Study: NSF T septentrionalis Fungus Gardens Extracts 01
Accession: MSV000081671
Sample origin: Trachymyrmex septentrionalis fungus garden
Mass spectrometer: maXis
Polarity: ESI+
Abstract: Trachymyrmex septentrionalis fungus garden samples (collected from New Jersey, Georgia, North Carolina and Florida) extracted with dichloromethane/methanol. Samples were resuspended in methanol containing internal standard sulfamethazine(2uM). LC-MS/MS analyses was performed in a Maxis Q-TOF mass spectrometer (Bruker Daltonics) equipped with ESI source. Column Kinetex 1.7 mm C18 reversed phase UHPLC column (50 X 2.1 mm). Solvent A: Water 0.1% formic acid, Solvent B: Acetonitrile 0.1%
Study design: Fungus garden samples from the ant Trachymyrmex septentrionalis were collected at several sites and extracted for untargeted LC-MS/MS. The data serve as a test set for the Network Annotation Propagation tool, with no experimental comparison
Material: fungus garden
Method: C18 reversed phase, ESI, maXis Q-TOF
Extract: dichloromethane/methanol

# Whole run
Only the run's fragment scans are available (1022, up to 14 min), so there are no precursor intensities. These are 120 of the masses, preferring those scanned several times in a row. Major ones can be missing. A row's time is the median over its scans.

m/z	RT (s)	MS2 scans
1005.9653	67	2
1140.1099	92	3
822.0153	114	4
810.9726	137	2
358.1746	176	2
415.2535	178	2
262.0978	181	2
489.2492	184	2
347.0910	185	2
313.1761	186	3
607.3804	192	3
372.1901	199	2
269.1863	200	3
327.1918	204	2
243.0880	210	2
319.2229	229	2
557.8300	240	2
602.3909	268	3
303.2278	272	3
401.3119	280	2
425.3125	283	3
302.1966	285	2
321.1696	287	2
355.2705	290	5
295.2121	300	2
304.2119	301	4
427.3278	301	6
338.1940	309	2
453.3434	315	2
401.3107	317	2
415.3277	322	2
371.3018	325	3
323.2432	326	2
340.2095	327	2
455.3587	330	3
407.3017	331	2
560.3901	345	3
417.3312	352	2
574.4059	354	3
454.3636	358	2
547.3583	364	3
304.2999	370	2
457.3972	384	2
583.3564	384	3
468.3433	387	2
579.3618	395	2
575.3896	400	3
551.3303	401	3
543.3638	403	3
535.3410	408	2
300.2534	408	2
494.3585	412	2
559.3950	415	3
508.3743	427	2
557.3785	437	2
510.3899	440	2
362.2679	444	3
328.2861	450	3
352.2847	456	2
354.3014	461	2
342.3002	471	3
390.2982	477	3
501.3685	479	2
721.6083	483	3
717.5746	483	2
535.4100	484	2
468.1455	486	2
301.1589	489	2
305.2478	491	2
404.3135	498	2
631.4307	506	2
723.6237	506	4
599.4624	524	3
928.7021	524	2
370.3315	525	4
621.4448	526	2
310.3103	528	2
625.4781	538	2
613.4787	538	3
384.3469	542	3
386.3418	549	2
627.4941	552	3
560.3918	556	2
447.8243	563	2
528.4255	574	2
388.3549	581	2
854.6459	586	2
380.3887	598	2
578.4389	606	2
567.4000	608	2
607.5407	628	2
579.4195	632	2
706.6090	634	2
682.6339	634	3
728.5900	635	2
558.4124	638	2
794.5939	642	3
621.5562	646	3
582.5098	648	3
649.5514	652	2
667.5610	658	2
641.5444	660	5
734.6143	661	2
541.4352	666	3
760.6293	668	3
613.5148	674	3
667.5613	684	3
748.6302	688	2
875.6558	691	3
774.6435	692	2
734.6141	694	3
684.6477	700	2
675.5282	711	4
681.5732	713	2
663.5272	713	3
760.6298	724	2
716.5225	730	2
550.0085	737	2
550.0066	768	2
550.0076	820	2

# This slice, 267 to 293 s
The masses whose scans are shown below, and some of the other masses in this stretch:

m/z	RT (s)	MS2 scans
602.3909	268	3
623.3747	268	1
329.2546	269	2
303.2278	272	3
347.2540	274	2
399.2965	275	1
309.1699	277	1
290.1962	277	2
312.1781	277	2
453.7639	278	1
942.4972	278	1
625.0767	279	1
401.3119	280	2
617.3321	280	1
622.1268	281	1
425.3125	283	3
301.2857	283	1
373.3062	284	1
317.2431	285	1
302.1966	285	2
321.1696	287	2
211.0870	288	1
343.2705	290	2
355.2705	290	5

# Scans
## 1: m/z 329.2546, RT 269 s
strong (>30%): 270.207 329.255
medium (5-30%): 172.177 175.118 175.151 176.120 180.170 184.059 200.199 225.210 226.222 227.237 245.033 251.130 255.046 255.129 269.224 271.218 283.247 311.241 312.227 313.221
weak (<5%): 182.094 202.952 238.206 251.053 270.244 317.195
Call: C16H33N4O3+; most likely C16H32N4O3 as [M+H]+. No structure assigned.
Candidates for C16H32N4O3 [M+H]+, with the chance of each:
5% N=C(N)NCCCCNC(=O)CCCCCCCCCC(=O)O (in silico)
5% CCCCCCCC(=O)NC(CCCN=C(N)N)C(=O)OCC
3% C10:0 N-Acyl Arginine, CCCCCCCCCC(=O)NC(CCCNC(=N)N)C(=O)O (in silico)
87% none of these
Annotated peaks:
175.118 C6H15N4O2+
270.207 C15H28NO3+ (loss of CH5N3)
312.227 C16H30N3O3+ (loss of NH3)
329.255 C16H33N4O3+ (precursor)

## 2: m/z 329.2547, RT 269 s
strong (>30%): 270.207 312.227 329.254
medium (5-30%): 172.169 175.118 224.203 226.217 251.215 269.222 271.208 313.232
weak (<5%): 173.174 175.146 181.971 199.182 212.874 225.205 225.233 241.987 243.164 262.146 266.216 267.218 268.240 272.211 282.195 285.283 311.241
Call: C16H33N4O3+; most likely C16H32N4O3 as [M+H]+. No structure assigned. Class: Carboxylic acids and derivatives.
Annotated peaks:
172.169 C10H22NO+
175.118 C6H15N4O2+
226.217 C14H28NO+
269.222 C15H29N2O2+ (loss of CH4N2O)
270.207 C15H28NO3+ (loss of CH5N3)
312.227 C16H30N3O3+ (loss of NH3)
329.254 C16H33N4O3+ (precursor)

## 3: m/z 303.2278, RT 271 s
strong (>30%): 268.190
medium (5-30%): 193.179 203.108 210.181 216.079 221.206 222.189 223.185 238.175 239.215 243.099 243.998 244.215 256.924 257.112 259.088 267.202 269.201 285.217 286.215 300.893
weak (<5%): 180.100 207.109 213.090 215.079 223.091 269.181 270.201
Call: Ion formula probably C15H31N2O4+.
Annotated peaks:
268.190 C15H26NO3+ (loss of H2O + NH3)
285.217 C15H29N2O3+ (loss of H2O)

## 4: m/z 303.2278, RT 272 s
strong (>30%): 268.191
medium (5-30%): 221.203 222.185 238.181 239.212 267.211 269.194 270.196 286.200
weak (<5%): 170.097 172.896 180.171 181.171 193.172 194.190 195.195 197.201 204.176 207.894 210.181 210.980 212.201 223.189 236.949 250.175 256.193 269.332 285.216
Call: C15H31N2O4+; most likely C15H27NO4 as [M+NH4]+. No structure assigned.
Annotated peaks:
222.185 C14H24NO+
238.181 C14H24NO2+
239.212 C14H27N2O+ (loss of CH2O2 + H2O)
268.191 C15H26NO3+ (loss of H2O + NH3)
285.216 C15H29N2O3+ (loss of H2O)
286.200 C15H28NO4+ (loss of NH3)

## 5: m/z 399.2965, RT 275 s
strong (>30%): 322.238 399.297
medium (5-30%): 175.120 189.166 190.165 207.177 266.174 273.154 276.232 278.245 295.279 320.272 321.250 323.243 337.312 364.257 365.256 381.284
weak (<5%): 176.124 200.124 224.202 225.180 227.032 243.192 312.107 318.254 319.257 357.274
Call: Ion formula probably C20H39N4O4+.
Annotated peaks:
175.120 C6H15N4O2+
266.174 C15H24NO3+
276.232 C18H30NO+
278.245 C13H32N3O3+
318.254 C19H32N3O+
319.257 C16H35N2O4+ (loss of C4H4N2)
321.250 C14H33N4O4+ (loss of C6H6)
322.238 C19H32NO3+ (loss of CH7N3O)
357.274 C19H37N2O4+ (loss of CH2N2)
365.256 C19H33N4O3+
399.297 C20H39N4O4+ (precursor)

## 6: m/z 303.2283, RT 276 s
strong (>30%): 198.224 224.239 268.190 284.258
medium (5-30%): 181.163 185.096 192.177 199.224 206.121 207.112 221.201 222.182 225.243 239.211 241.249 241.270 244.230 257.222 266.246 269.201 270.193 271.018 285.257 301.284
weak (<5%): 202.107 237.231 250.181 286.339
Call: The ion is C15H31N2O4+. A better scan would help confirm this.

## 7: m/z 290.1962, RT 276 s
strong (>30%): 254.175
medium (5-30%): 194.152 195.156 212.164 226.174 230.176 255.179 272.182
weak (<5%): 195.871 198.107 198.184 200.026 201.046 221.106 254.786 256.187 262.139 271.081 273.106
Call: Ion formula probably C14H28NO5+. A better scan would help confirm this.
Annotated peaks:
212.164 C12H22NO2+ (loss of C2H6O3)
254.175 C14H24NO3+ (loss of 2 H2O)

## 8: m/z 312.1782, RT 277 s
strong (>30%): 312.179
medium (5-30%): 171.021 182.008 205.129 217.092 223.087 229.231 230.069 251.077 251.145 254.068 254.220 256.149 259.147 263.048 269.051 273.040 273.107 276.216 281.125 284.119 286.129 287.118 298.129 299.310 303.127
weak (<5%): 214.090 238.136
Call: The ion is C14H27NNaO5+. This ion alone may not settle the call.

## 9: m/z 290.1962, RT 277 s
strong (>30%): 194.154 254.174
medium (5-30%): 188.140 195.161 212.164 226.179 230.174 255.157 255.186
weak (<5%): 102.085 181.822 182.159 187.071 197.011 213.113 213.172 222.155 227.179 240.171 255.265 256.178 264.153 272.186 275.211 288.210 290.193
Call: C14H28NO5+; most likely C14H27NO5 as [M+H]+. No structure assigned.
Annotated peaks:
194.154 C12H20NO+
212.164 C12H22NO2+ (loss of C2H6O3)
230.174 C12H24NO3+ (loss of C2H4O2)
254.174 C14H24NO3+ (loss of 2 H2O)
290.193 C14H28NO5+ (precursor)

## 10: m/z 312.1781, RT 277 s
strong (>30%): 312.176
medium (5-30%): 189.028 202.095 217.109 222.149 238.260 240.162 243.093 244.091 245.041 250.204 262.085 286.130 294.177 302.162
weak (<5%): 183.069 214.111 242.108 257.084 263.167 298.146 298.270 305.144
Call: Appears at about the same time as scan 9, and the two masses fit one molecule, C14H27NO5, as [M+H]+ there and [M+Na]+ here. The ion is then C14H27NNaO5+.

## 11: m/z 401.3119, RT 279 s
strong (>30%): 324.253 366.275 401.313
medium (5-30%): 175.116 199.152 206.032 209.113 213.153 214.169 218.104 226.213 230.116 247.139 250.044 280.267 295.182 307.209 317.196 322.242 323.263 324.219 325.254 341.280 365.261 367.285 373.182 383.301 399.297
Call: Ion formula probably C20H41N4O4+.

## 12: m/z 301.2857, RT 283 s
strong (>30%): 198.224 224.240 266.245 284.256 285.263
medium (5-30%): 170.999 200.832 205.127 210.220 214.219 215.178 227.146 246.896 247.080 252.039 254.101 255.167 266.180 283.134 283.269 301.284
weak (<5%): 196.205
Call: Ion formula probably C17H37N2O2+. A better scan would help confirm this. Some main peaks are unassigned, so the spectrum may be mixed.

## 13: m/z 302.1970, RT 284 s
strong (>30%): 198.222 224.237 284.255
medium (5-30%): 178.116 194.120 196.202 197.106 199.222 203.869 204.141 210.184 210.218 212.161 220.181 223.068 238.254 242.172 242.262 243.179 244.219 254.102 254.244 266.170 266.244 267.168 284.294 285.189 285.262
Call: The ion is C15H28NO5+. A better scan would help confirm this. Some main peaks are unassigned, so the spectrum may be mixed.

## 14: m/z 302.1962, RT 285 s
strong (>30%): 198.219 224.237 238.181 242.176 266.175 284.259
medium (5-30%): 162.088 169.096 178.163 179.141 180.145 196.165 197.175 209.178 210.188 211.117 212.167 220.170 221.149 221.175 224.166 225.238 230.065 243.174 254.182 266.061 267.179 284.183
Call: The ion is C15H28NO5+.

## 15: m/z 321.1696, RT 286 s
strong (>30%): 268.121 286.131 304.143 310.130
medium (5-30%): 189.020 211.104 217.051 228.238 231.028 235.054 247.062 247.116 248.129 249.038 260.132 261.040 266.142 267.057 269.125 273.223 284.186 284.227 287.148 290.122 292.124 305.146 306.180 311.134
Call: Losses from the precursor: NH3 to 304.143, H2O + NH3 to 286.131. No confident formula. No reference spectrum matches.

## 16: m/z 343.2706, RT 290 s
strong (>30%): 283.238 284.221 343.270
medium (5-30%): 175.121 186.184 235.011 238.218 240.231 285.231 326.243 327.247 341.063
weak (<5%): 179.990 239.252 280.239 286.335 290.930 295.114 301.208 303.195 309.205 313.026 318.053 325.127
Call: Losses from the precursor: NH3 to 326.243. Candidate ion formulas, none certain: C17H35N4O3+ 0.84. The first would be C17H34N4O3 as [M+H]+. Assuming C17H35N4O3+: assigned product ions: 326.243 C17H32N3O3+, 284.221 C16H30NO3+, 283.238 C16H31N2O2+. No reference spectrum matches.

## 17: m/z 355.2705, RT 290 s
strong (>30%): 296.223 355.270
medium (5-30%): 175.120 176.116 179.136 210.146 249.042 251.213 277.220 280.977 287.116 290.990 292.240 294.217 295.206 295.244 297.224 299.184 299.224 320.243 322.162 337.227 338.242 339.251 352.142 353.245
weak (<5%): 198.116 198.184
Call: C18H35N4O3+; most likely C18H34N4O3 as [M+H]+. No structure assigned.
Annotated peaks:
294.217 C16H28N3O2+ (loss of C2H7NO)
296.223 C17H30NO3+ (loss of CH5N3)
355.270 C18H35N4O3+ (precursor)

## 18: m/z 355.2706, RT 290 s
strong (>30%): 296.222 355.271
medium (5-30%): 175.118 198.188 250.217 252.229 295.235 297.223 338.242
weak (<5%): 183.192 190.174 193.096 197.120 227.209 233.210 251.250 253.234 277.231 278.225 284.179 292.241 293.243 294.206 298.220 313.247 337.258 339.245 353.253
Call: C18H35N4O3+; most likely C18H34N4O3 as [M+H]+. No structure assigned. A better scan would help confirm this.
Annotated peaks:
175.118 C6H15N4O2+
250.217 C16H28NO+
294.206 C17H28NO3+ (loss of CH7N3)
296.222 C17H30NO3+ (loss of CH5N3)
338.242 C18H32N3O3+ (loss of NH3)
355.271 C18H35N4O3+ (precursor)

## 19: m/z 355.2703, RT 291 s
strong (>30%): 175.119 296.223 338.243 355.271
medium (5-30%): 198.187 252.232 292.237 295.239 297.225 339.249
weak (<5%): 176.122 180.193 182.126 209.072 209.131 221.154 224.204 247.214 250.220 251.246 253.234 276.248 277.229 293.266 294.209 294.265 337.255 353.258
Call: Ion formula probably C18H35N4O3+. A better scan would help confirm this.

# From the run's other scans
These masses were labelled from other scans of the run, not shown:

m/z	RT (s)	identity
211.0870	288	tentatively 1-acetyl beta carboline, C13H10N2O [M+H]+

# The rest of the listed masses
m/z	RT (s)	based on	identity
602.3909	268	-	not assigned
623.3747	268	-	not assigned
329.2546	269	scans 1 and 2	probably C16H32N4O3 [M+H]+
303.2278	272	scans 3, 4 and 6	probably C15H27NO4 [M+NH4]+
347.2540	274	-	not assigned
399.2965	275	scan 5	tentatively C20H39N4O4+
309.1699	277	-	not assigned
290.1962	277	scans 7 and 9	probably C14H27NO5 [M+H]+
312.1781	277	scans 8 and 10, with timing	probably [M+Na]+ of the molecule that gives 290.1962 (C14H27NO5)
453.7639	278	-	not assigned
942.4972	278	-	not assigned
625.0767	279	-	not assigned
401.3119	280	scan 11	tentatively C20H41N4O4+
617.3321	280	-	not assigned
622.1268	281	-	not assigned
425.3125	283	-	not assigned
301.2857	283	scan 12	tentatively C17H37N2O2+ (the spectrum may be mixed)
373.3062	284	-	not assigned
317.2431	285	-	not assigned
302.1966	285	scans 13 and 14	probably C15H28NO5+ (the spectrum may be mixed)
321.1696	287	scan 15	not assigned
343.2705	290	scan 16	not assigned
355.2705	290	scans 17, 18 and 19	probably C18H34N4O3 [M+H]+

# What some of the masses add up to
- At 277 s, 2 masses probably come from one molecule, C14H27NO5: 290.1962 [M+H]+ and 312.1781 [M+Na]+.